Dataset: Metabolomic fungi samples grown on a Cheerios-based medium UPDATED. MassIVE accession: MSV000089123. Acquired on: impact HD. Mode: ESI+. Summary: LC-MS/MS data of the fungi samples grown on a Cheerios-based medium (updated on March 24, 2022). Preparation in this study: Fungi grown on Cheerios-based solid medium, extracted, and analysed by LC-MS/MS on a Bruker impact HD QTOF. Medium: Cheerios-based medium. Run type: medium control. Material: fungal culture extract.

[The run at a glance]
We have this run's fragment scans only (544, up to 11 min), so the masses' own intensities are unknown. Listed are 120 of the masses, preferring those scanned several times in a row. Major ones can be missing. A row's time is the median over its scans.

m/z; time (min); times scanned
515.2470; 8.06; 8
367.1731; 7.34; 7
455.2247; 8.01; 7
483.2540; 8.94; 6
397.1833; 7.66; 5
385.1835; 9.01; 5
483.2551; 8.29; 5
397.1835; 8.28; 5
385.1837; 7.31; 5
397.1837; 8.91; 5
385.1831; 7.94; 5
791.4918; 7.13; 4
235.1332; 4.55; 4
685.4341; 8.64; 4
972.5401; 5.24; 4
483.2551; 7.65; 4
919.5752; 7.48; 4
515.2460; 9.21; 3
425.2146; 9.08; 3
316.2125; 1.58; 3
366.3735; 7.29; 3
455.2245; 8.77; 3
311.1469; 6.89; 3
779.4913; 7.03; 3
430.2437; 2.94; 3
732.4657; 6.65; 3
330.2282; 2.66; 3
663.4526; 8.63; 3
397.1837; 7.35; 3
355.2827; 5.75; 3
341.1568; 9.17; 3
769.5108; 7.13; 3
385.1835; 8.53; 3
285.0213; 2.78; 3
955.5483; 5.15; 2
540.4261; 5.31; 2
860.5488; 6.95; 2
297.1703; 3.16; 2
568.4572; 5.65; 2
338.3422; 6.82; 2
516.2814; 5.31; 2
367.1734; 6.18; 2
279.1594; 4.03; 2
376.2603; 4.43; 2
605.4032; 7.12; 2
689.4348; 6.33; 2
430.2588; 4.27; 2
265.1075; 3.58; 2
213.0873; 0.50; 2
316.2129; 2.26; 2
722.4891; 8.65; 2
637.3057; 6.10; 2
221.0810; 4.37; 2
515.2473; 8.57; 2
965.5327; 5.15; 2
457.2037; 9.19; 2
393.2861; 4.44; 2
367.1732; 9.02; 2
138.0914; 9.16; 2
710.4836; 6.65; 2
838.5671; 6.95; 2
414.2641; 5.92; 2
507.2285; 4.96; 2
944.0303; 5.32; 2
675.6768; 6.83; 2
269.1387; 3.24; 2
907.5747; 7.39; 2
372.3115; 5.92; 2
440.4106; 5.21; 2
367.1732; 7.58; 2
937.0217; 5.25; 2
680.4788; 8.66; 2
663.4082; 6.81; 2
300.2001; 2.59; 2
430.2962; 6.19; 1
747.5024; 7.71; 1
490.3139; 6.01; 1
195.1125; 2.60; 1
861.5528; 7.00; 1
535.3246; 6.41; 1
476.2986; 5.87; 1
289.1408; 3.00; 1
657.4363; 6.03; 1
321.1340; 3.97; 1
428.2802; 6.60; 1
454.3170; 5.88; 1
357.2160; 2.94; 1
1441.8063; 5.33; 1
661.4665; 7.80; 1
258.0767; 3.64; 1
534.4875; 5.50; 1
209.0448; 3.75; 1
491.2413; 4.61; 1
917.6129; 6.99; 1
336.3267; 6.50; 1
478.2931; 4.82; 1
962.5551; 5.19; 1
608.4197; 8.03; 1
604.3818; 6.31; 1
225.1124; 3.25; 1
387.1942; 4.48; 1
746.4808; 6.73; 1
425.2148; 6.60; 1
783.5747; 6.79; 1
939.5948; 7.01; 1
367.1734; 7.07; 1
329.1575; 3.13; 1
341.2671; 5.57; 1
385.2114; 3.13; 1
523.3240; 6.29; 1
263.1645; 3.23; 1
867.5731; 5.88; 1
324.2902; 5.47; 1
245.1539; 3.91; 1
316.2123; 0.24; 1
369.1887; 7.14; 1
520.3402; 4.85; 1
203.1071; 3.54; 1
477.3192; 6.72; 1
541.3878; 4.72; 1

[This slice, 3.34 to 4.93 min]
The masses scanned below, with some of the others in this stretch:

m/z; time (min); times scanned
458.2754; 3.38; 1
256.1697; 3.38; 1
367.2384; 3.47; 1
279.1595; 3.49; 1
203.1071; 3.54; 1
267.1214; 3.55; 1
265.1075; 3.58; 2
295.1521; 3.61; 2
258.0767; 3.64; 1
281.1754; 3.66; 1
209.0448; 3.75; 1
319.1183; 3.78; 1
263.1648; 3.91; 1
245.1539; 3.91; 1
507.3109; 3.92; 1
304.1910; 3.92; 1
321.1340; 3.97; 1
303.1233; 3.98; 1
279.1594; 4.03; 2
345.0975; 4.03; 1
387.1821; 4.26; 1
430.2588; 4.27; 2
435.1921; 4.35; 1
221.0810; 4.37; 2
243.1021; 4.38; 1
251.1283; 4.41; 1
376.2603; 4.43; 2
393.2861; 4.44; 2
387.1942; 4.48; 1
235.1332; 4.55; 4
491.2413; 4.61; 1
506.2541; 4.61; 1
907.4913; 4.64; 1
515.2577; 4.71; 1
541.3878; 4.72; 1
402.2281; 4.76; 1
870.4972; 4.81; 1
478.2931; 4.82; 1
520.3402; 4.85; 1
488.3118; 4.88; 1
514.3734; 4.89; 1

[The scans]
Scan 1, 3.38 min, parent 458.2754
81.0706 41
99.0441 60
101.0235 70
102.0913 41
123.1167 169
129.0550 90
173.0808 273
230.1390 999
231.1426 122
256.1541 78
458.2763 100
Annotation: Likely formula C23H39NO8 ([M+H]+, ion C23H40NO8+).
Candidates for C23H39NO8 [M+H]+, with the chance of each: CCOC(=O)CCC(=O)OCCN1C(C)(C)CC(OC(=O)CCC(=O)OCC)CC1(C)C (in silico): 22% | something else: 78%
Fragment ions: 458.2763 precursor | 256.1541 C13H22NO4+ | 230.1390 C11H20NO4+ | 173.0808 C8H13O4+ | 129.0550 C6H9O3+ | 123.1167 C9H15+ | 102.0913 C5H12NO+ | 101.0235 C4H5O3+ | 99.0441 C5H7O2+ | 81.0706 C6H9+

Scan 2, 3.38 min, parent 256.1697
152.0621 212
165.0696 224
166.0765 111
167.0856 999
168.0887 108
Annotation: Ion formula C17H22NO+; adduct and structure open.
Fragment ions: 167.0856 C13H11+ loss of C4H11NO | 152.0621 C12H8+•

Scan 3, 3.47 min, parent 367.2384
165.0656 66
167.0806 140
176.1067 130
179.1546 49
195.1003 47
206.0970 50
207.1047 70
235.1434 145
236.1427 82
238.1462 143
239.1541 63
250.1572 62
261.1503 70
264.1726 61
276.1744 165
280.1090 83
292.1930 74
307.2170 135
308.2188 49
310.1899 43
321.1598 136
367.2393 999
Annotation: [M+H]+ of C23H30N2O2, probably Fumigaclavine C, C=CC(C)(C)c1[nH]c2cccc3c2c1CC1C3C(OC(C)=O)C(C)CN1C.
Candidates for C23H30N2O2 [M+H]+, with the chance of each: Fumigaclavine C, C=CC(C)(C)c1[nH]c2cccc3c2c1CC1C3C(OC(C)=O)C(C)CN1C: 86% | something else: 14%
Fragment ions: 367.2393 precursor | 307.2170 C21H27N2+ loss of C2H4O2 | 292.1930 C20H24N2+• | 276.1744 C20H22N+ loss of C3H9NO2 | 261.1503 C19H19N+• | 239.1541 C16H19N2+ | 238.1462 C16H18N2+• | 236.1427 C17H18N+ | 235.1434 C13H19N2O2+ | 207.1047 C15H13N+• | 206.0970 C15H12N+ | 179.1546 C11H19N2+ | 176.1067 C11H14NO+ | 167.0806 C8H11N2O2+ | 165.0656 C8H9N2O2+

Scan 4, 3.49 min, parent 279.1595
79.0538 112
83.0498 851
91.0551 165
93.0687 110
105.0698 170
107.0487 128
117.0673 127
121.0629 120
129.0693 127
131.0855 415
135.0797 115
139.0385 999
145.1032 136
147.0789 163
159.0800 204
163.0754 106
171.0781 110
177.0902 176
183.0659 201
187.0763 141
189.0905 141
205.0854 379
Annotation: Likely formula C16H22O4 ([M+H]+, ion C16H23O4+).
Candidates for C16H22O4 [M+H]+, with the chance of each: COc1cc(=O)oc(C(C)=CC(C)=CC(C)CO)c1C: 7% | 7-oxobrefeldin A, CC1CCCC=CC2CC(=O)CC2C(O)C=CC(=O)O1: 5% | something else: 88%
Fragment ions: 205.0854 C12H13O3+ loss of C4H10O | 189.0905 C12H13O2+ loss of C4H10O2 | 183.0659 C9H11O4+ loss of C7H12 | 177.0902 C11H13O2+ | 163.0754 C10H11O2+ | 159.0800 C11H11O+ | 139.0385 C7H7O3+ | 135.0797 C9H11O+ | 131.0855 C10H11+ | 129.0693 C10H9+ | 107.0487 C7H7O+ | 105.0698 C8H9+ | 91.0551 C7H7+ | 83.0498 C5H7O+ | 79.0538 C6H7+

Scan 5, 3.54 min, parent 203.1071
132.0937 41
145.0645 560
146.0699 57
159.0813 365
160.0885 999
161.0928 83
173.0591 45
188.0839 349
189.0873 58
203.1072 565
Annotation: Ion formula C13H15O2+; adduct and structure open.
Fragment ions: 203.1072 precursor | 188.0839 C12H12O2+• | 173.0591 C11H9O2+ loss of C2H6 | 160.0885 C11H12O+• | 159.0813 C11H11O+ loss of C2H4O | 145.0645 C10H9O+ loss of C3H6O

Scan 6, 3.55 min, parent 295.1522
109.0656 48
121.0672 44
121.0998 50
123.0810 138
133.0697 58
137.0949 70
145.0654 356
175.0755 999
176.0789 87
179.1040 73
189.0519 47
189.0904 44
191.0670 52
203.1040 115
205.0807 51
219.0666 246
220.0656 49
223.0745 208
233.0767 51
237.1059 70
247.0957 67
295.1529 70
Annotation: Tentative composition C16H23O5+.
Fragment ions: 295.1529 precursor | 247.0957 C14H15O4+ | 189.0904 C12H13O2+ | 175.0755 C11H11O2+ | 145.0654 C10H9O+ | 109.0656 C7H9O+

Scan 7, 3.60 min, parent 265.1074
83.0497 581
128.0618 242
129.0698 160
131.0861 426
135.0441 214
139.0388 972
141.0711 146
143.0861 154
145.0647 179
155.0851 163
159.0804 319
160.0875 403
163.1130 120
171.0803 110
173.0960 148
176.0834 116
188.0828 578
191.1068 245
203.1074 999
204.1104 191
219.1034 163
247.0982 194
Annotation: Likely formula C14H16O5 ([M+H]+, ion C14H17O5+).
Candidates for C14H16O5 [M+H]+, with the chance of each: Infectopyrone, COc1cc(C(C)=CC(C)=CC(=O)O)oc(=O)c1C: 19% | something else: 81%
Fragment ions: 247.0982 C14H15O4+ loss of H2O | 219.1034 C13H15O3+ loss of CH2O2 | 203.1074 C13H15O2+ loss of CH2O3 | 191.1068 C12H15O2+ loss of C2H2O3 | 188.0828 C12H12O2+• | 176.0834 C11H12O2+• | 173.0960 C12H13O+ loss of C2H4O4 | 171.0803 C12H11O+ loss of C2H6O4 | 163.1130 C11H15O+ | 160.0875 C11H12O+• | 159.0804 C11H11O+ | 155.0851 C12H11+ | 145.0647 C10H9O+ | 143.0861 C11H11+ | 141.0711 C11H9+ | 139.0388 C7H7O3+ | 135.0441 C8H7O2+ | 131.0861 C10H11+ | 129.0698 C10H9+ | 128.0618 C10H8+• | 83.0497 C5H7O+

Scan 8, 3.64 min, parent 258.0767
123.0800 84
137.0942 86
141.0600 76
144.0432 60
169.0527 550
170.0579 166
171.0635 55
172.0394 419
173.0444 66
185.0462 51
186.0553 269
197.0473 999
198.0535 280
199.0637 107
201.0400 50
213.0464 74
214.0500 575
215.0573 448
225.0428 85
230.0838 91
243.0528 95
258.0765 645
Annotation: Likely formula C14H11NO4 ([M+H]+, ion C14H12NO4+).
Fragment ions: 258.0765 precursor | 215.0573 C12H9NO3+• | 214.0500 C12H8NO3+ loss of C2H4O | 199.0637 C12H9NO2+• | 197.0473 C12H7NO2+• | 186.0553 C11H8NO2+ loss of C3H4O2 | 172.0394 C10H6NO2+ loss of C4H6O2 | 169.0527 C11H7NO+•

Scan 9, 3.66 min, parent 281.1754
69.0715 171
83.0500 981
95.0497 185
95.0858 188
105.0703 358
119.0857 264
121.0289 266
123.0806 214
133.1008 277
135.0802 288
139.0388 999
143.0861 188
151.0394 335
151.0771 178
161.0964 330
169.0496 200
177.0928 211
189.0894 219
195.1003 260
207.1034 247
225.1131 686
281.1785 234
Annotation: Likely formula C16H24O4 ([M+H]+, ion C16H25O4+).
Fragment ions: 281.1785 precursor | 225.1131 C12H17O4+ loss of C4H8 | 207.1034 C12H15O3+ loss of C4H10O | 169.0496 C8H9O4+ | 161.0964 C11H13O+ | 151.0394 C8H7O3+ | 143.0861 C11H11+ | 139.0388 C7H7O3+ | 135.0802 C9H11O+ | 133.1008 C10H13+ | 121.0289 C7H5O2+ | 119.0857 C9H11+ | 105.0703 C8H9+ | 95.0858 C7H11+ | 95.0497 C6H7O+ | 83.0500 C5H7O+

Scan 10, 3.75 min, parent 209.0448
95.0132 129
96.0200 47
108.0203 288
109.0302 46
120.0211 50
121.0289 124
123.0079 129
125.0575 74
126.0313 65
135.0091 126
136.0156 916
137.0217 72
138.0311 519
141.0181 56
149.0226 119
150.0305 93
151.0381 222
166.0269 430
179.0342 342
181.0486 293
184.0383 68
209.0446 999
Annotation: Ion formula C10H9O5+; adduct and structure open.
Fragment ions: 209.0446 precursor | 181.0486 C9H9O4+ loss of CO | 179.0342 C9H7O4+ loss of CH2O | 166.0269 C8H6O4+• | 151.0381 C8H7O3+ loss of C2H2O2 | 150.0305 C8H6O3+• | 149.0226 C8H5O3+ loss of C2H4O2 | 141.0181 C6H5O4+ loss of C4H4O | 138.0311 C7H6O3+• | 136.0156 C7H4O3+• | 121.0289 C7H5O2+ loss of C3H4O3 | 108.0203 C6H4O2+• | 95.0132 C5H3O2+

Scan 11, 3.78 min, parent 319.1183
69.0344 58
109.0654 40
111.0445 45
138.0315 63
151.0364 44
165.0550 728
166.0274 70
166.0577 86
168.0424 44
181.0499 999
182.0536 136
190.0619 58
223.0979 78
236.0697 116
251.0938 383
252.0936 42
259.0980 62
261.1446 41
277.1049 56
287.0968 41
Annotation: Level 3: C17H18O6 | [M+H]+ | Dechlorogriseofulvin or isomer | O(C)C1=CC(=O)CC(C)C12Oc1cc(OC)cc(OC)c1C2=O.
Fragment ions: 259.0980 C15H15O4+ loss of C2H4O2 | 251.0938 C13H15O5+ loss of C4H4O | 236.0697 C12H12O5+• | 223.0979 C12H15O4+ loss of C5H4O2 | 181.0499 C9H9O4+ | 165.0550 C9H9O3+ | 109.0654 C7H9O+

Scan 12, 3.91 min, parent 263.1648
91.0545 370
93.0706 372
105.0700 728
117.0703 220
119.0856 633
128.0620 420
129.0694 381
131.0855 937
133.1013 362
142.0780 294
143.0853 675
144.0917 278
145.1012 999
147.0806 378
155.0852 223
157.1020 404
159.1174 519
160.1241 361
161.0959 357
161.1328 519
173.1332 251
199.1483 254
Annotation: Ion formula C16H23O3+; adduct and structure open.
Fragment ions: 199.1483 C15H19+ loss of CH2O2 + H2O | 173.1332 C13H17+ loss of C3H6O3 | 161.1328 C12H17+ | 161.0959 C11H13O+ | 160.1241 C12H16+• | 159.1174 C12H15+ | 157.1020 C12H13+ | 147.0806 C10H11O+ | 145.1012 C11H13+ | 143.0853 C11H11+ | 142.0780 C11H10+• | 133.1013 C10H13+ | 131.0855 C10H11+ | 129.0694 C10H9+ | 128.0620 C10H8+• | 119.0856 C9H11+ | 117.0703 C9H9+ | 105.0700 C8H9+ | 93.0706 C7H9+ | 91.0545 C7H7+

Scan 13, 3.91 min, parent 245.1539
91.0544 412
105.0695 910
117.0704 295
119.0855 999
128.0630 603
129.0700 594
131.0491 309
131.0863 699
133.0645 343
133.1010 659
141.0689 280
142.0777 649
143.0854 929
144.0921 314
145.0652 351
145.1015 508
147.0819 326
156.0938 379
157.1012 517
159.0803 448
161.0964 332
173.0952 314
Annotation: Ion formula C16H21O2+; adduct and structure open.
Fragment ions: 173.0952 C12H13O+ loss of C4H8O | 161.0964 C11H13O+ loss of C5H8O | 159.0803 C11H11O+ loss of C5H10O | 157.1012 C12H13+ loss of C4H8O2 | 156.0938 C12H12+• | 147.0819 C10H11O+ loss of C6H10O | 145.1015 C11H13+ | 145.0652 C10H9O+ | 143.0854 C11H11+ | 142.0777 C11H10+• | 141.0689 C11H9+ | 133.1010 C10H13+ | 133.0645 C9H9O+ | 131.0863 C10H11+ | 131.0491 C9H7O+ | 129.0700 C10H9+ | 128.0630 C10H8+• | 119.0855 C9H11+ | 117.0704 C9H9+ | 105.0695 C8H9+ | 91.0544 C7H7+

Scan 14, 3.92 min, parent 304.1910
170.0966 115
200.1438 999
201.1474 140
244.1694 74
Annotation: Ion formula C18H26NO3+; adduct and structure open.
Fragment ions: 244.1694 C16H22NO+ loss of C2H4O2 | 200.1438 C14H18N+ | 170.0966 C12H12N+

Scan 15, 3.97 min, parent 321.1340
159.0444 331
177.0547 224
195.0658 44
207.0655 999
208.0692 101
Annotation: Level 2: mycophenolic acid | C17H20O6 | [M+H]+ | COc1c(C)c2c(c(O)c1CC=C(C)CCC(=O)O)C(=O)OC2.
Fragment ions: 207.0655 C11H11O4+ | 195.0658 C10H11O4+ | 177.0547 C10H9O3+ | 159.0444 C10H7O2+

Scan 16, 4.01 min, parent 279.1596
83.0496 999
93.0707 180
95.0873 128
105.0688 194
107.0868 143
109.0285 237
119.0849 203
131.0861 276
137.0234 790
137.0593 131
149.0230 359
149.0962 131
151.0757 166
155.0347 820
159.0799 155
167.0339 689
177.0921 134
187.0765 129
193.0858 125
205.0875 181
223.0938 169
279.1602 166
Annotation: Likely formula C16H22O4 ([M+H]+, ion C16H23O4+).
Fragment ions: 279.1602 precursor | 205.0875 C12H13O3+ loss of C4H10O | 193.0858 C11H13O3+ loss of C5H10O | 177.0921 C11H13O2+ | 167.0339 C8H7O4+ | 159.0799 C11H11O+ | 155.0347 C7H7O4+ | 151.0757 C9H11O2+ | 149.0962 C10H13O+ | 149.0230 C8H5O3+ | 137.0234 C7H5O3+ | 131.0861 C10H11+ | 119.0849 C9H11+ | 109.0285 C6H5O2+ | 107.0868 C8H11+ | 93.0707 C7H9+ | 83.0496 C5H7O+

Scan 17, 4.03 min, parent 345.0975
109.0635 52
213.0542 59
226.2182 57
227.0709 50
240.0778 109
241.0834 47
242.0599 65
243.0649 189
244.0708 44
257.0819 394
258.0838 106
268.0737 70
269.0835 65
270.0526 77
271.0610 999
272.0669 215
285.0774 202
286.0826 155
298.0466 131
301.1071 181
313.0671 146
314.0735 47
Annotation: Tentative: Trypacidin (C18H16O7, [M+H]+), COC(=O)C1=CC(=O)C=C(OC)C12Oc1cc(C)cc(OC)c1C2=O, or a close isomer.
Fragment ions: 301.1071 C17H17O5+ loss of CO2 | 298.0466 C16H10O6+• | 286.0826 C16H14O5+• | 285.0774 C16H13O5+ loss of C2H4O2 | 271.0610 C15H11O5+ loss of C3H6O2 | 257.0819 C15H13O4+ loss of C3H4O3 | 243.0649 C14H11O4+ | 240.0778 C15H12O3+• | 227.0709 C14H11O3+ | 213.0542 C13H9O3+

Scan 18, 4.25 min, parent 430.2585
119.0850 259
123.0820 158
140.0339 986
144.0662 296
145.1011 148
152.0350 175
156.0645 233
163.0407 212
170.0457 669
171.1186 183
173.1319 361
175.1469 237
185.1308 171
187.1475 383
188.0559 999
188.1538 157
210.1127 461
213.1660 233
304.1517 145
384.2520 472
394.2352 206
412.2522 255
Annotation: Likely formula C25H35NO5 ([M+H]+, ion C25H36NO5+).
Candidates for C25H35NO5 [M+H]+, with the chance of each: CC1=CC2CC(C)CCC2C2(C)C(=C3C(=O)C(CO)N(C)C3=O)OC(C=CC(C)O)C12: 14% | something else: 86%
Fragment ions: 384.2520 C24H34NO3+ loss of CH2O2 | 210.1127 C11H16NO3+ | 188.0559 C7H10NO5+ | 187.1475 C14H19+ | 173.1319 C13H17+ | 170.0457 C7H8NO4+ | 152.0350 C7H6NO3+ | 145.1011 C11H13+ | 144.0662 C6H10NO3+ | 140.0339 C6H6NO3+ | 119.0850 C9H11+

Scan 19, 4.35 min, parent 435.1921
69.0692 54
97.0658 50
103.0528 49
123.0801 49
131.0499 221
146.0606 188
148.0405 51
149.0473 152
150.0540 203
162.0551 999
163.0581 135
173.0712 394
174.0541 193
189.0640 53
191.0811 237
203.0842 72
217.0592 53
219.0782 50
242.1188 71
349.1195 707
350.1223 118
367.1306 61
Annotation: Ion formula C25H27N2O5+; adduct and structure open. Likely class: Carboxylic acids and derivatives.
Fragment ions: 367.1306 C20H19N2O5+ loss of C5H8 | 349.1195 C20H17N2O4+ loss of C5H10O | 242.1188 C15H16NO2+ | 219.0782 C11H11N2O3+ | 191.0811 C10H11N2O2+ | 174.0541 C10H8NO2+ | 173.0712 C10H9N2O+ | 162.0551 C9H8NO2+ | 149.0473 C8H7NO2+• | 148.0405 C8H6NO2+ | 146.0606 C9H8NO+ | 131.0499 C9H7O+ | 97.0658 C6H9O+ | 69.0692 C5H9+

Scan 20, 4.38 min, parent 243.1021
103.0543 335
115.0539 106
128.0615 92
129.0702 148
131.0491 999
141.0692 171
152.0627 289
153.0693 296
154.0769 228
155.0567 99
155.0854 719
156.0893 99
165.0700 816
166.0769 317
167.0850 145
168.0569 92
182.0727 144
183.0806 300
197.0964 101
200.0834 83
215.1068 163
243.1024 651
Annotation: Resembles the [M+H]+ spectrum of Desmethoxyyangonin (COc1cc(C=Cc2ccccc2)oc(=O)c1, m/z 229.0859); the precursor differs by +CH2. Formula C15H14O3, [M+H]+. Suggests one more CH2 (methylated form or homolog). Treat the relationship as a lead only.
Fragment ions: 243.1024 precursor | 215.1068 C14H15O2+ loss of CO | 197.0964 C14H13O+ loss of CH2O2 | 183.0806 C13H11O+ loss of C2H4O2 | 182.0727 C13H10O+• | 167.0850 C13H11+ loss of C2H4O3 | 166.0769 C13H10+• | 165.0700 C13H9+ loss of C2H6O3 | 155.0854 C12H11+ loss of C3H4O3 | 154.0769 C12H10+• | 153.0693 C12H9+ loss of C3H6O3 | 152.0627 C12H8+• | 141.0692 C11H9+ | 131.0491 C9H7O+ | 129.0702 C10H9+ | 115.0539 C9H7+ | 103.0543 C8H7+

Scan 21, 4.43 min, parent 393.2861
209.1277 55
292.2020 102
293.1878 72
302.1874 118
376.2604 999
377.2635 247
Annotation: Tentatively CC(C)(C)C(=O)Nc1cc(NC(=O)C(C)(C)C)cc(NC(=O)C(C)(C)C)c1 (C21H33N3O3, [M+NH4]+).
Candidates for C21H33N3O3 [M+NH4]+, with the chance of each: CC(C)(C)C(=O)Nc1cc(NC(=O)C(C)(C)C)cc(NC(=O)C(C)(C)C)c1: 67% | N-[3,5-bis(2-methylbutanoylamino)phenyl]-2-methylbutanamide, CCC(C)C(=O)Nc1cc(NC(=O)C(C)CC)cc(NC(=O)C(C)CC)c1: 5% | something else: 28%
Fragment ions: 376.2604 C21H34N3O3+ loss of NH3 | 302.1874 C19H26O3+• | 293.1878 C16H25N2O3+ | 292.2020 C16H26N3O2+ | 209.1277 C11H17N2O2+

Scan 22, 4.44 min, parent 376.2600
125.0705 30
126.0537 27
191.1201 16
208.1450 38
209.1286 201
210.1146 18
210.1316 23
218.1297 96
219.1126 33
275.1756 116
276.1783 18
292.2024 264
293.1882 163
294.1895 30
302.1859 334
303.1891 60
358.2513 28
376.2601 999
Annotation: Comes out with scan 21, and the two masses fit one molecule, C21H33N3O3, as [M+NH4]+ there and [M+H]+ here. So this ion is probably C21H34N3O3+.
Fragment ions: 376.2601 precursor | 358.2513 C21H32N3O2+ loss of H2O | 302.1859 C17H24N3O2+ loss of C4H10O | 293.1882 C16H25N2O3+ loss of C5H9N | 292.2024 C16H26N3O2+ loss of C5H8O | 275.1756 C16H23N2O2+ | 219.1126 C12H15N2O2+ | 218.1297 C12H16N3O+ | 209.1286 C11H17N2O2+ | 208.1450 C11H18N3O+ | 125.0705 C6H9N2O+

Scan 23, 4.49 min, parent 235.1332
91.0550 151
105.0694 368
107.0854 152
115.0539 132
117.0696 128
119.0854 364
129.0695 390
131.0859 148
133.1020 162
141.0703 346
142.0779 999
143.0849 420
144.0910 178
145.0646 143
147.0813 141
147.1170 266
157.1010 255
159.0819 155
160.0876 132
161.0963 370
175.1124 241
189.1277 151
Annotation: Likely formula C14H18O3 ([M+H]+, ion C14H19O3+). Likely class: Pyrans.
Candidates for C14H18O3 [M+H]+, with the chance of each: CC=C(C)C=C(C)c1oc(=O)cc(OC)c1C: 23% | Phomenin B, CC=C(C)C=C(C)c1cc(OC)c(C)c(=O)o1: 10% | something else: 67%
Fragment ions: 189.1277 C13H17O+ loss of CH2O2 | 175.1124 C12H15O+ loss of C2H4O2 | 161.0963 C11H13O+ loss of C3H6O2 | 160.0876 C11H12O+• | 159.0819 C11H11O+ loss of C3H8O2 | 157.1010 C12H13+ loss of C2H6O3 | 147.1170 C11H15+ loss of C3H4O3 | 147.0813 C10H11O+ loss of C4H8O2 | 145.0646 C10H9O+ loss of C4H10O2 | 143.0849 C11H11+ loss of C3H8O3 | 142.0779 C11H10+• | 141.0703 C11H9+ | 133.1020 C10H13+ | 131.0859 C10H11+ | 129.0695 C10H9+ | 119.0854 C9H11+ | 117.0696 C9H9+ | 115.0539 C9H7+ | 107.0854 C8H11+ | 105.0694 C8H9+ | 91.0550 C7H7+

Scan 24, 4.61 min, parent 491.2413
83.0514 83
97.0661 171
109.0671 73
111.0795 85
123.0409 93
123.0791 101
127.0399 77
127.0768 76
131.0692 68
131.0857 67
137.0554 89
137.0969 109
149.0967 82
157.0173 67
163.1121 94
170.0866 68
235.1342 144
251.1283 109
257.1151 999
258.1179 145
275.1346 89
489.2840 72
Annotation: Comes out with scan 23, and the two masses fit one molecule, C14H18O3, as [M+H]+ there and [2M+Na]+ here. The ion is then C28H36NaO6+.
Fragment ions: 257.1151 C14H18NaO3+ | 251.1283 C14H19O4+ | 235.1342 C14H19O3+ | 163.1121 C11H15O+ | 149.0967 C10H13O+ | 137.0969 C9H13O+ | 131.0857 C10H11+ | 127.0768 C7H11O2+ | 127.0399 C6H7O3+ | 97.0661 C6H9O+

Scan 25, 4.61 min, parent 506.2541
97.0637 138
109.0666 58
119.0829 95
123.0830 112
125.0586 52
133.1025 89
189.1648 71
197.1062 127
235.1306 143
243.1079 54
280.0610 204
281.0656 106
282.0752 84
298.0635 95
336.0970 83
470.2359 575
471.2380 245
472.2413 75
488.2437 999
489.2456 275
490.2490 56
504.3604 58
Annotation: Losses from the precursor: H2O to 488.2437, 2 H2O to 470.2359. Fragments with one fitting formula: 133.1025 C10H13+. No formula scored well. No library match.

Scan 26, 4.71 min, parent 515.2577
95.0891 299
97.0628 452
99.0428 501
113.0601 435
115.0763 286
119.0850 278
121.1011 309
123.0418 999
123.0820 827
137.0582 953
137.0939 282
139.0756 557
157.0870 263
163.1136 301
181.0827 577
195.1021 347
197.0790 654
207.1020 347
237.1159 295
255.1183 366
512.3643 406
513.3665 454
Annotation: Fragments with one fitting formula: 121.1011 C9H13+, 115.0763 C6H11O2+. No formula scored well. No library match.

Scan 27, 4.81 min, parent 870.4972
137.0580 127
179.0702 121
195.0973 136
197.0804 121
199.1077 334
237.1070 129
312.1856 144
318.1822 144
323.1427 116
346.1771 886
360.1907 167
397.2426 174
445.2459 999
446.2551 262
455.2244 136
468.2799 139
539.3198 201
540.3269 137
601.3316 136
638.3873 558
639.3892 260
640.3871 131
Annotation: No formula scored well. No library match.

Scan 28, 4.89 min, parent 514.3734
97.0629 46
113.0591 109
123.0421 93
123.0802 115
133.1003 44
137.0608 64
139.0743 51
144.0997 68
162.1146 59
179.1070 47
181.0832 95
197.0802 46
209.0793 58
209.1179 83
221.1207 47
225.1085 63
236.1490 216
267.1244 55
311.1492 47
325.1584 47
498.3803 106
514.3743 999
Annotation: Tentative composition C28H52NO7+. This scan alone may not settle the call.

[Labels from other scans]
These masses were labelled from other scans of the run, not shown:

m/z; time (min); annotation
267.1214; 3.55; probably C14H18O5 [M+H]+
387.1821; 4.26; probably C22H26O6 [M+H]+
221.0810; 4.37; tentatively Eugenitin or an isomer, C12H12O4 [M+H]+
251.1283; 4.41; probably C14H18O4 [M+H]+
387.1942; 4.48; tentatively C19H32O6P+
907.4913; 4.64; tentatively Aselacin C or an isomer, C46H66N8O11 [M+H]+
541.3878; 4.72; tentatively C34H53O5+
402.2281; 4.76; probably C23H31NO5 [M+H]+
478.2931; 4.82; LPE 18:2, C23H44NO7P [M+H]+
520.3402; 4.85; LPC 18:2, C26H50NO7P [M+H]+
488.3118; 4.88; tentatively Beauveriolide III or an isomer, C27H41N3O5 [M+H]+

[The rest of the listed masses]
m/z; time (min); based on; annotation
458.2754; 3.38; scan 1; probably C23H39NO8 [M+H]+
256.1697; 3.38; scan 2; C17H22NO+
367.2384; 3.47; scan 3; likely Fumigaclavine C, C23H30N2O2 [M+H]+
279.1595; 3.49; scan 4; probably C16H22O4 [M+H]+
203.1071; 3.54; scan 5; C13H15O2+
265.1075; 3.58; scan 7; probably C14H16O5 [M+H]+
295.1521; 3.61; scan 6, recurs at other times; tentatively C16H23O5+ (perhaps background, or a peak's tail)
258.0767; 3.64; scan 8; probably C14H11NO4 [M+H]+
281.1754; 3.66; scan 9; probably C16H24O4 [M+H]+
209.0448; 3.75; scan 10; C10H9O5+
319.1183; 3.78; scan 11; tentatively Dechlorogriseofulvin or an isomer, C17H18O6 [M+H]+
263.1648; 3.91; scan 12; C16H23O3+
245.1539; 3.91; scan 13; C16H21O2+
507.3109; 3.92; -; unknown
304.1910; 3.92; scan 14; C18H26NO3+
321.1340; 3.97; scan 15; putatively mycophenolic acid, C17H20O6 [M+H]+
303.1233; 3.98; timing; probably [M+H-H2O]+ of the molecule that gives 321.1340 (putatively mycophenolic acid)
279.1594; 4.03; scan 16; probably C16H22O4 [M+H]+
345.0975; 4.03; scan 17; tentatively Trypacidin or an isomer, C18H16O7 [M+H]+
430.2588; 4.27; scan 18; probably C25H35NO5 [M+H]+
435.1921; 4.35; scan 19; C25H27N2O5+
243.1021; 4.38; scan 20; probably C15H14O3 [M+H]+
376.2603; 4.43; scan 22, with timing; probably [M+H]+ of the molecule that gives 393.2861 (C21H33N3O3), usually a lab contaminant
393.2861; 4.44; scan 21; tentatively CC(C)(C)C(=O)Nc1cc(NC(=O)C(C)(C)C)cc(NC(=O)C(C)(C)C)c1, C21H33N3O3 [M+NH4]+, usually a lab contaminant
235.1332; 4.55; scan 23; probably C14H18O3 [M+H]+
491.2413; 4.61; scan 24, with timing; probably [2M+Na]+ of the molecule that gives 235.1332 (C14H18O3)
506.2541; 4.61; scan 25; unknown
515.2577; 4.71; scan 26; unknown
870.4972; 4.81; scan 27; unknown
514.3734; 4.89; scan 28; tentatively C28H52NO7+

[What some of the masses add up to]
- At 3.97 min, 2 masses probably come from one molecule, putatively mycophenolic acid (C17H20O6): 321.1340 [M+H]+ and 303.1233 [M+H-H2O]+.
- At 4.44 min, 2 masses probably come from one molecule, tentatively CC(C)(C)C(=O)Nc1cc(NC(=O)C(C)(C)C)cc(NC(=O)C(C)(C)C)c1 (C21H33N3O3), usually a lab contaminant: 393.2861 [M+NH4]+ and 376.2603 [M+H]+.
- At 4.55 min, 2 masses probably come from one molecule, C14H18O3: 235.1332 [M+H]+ and 491.2413 [2M+Na]+.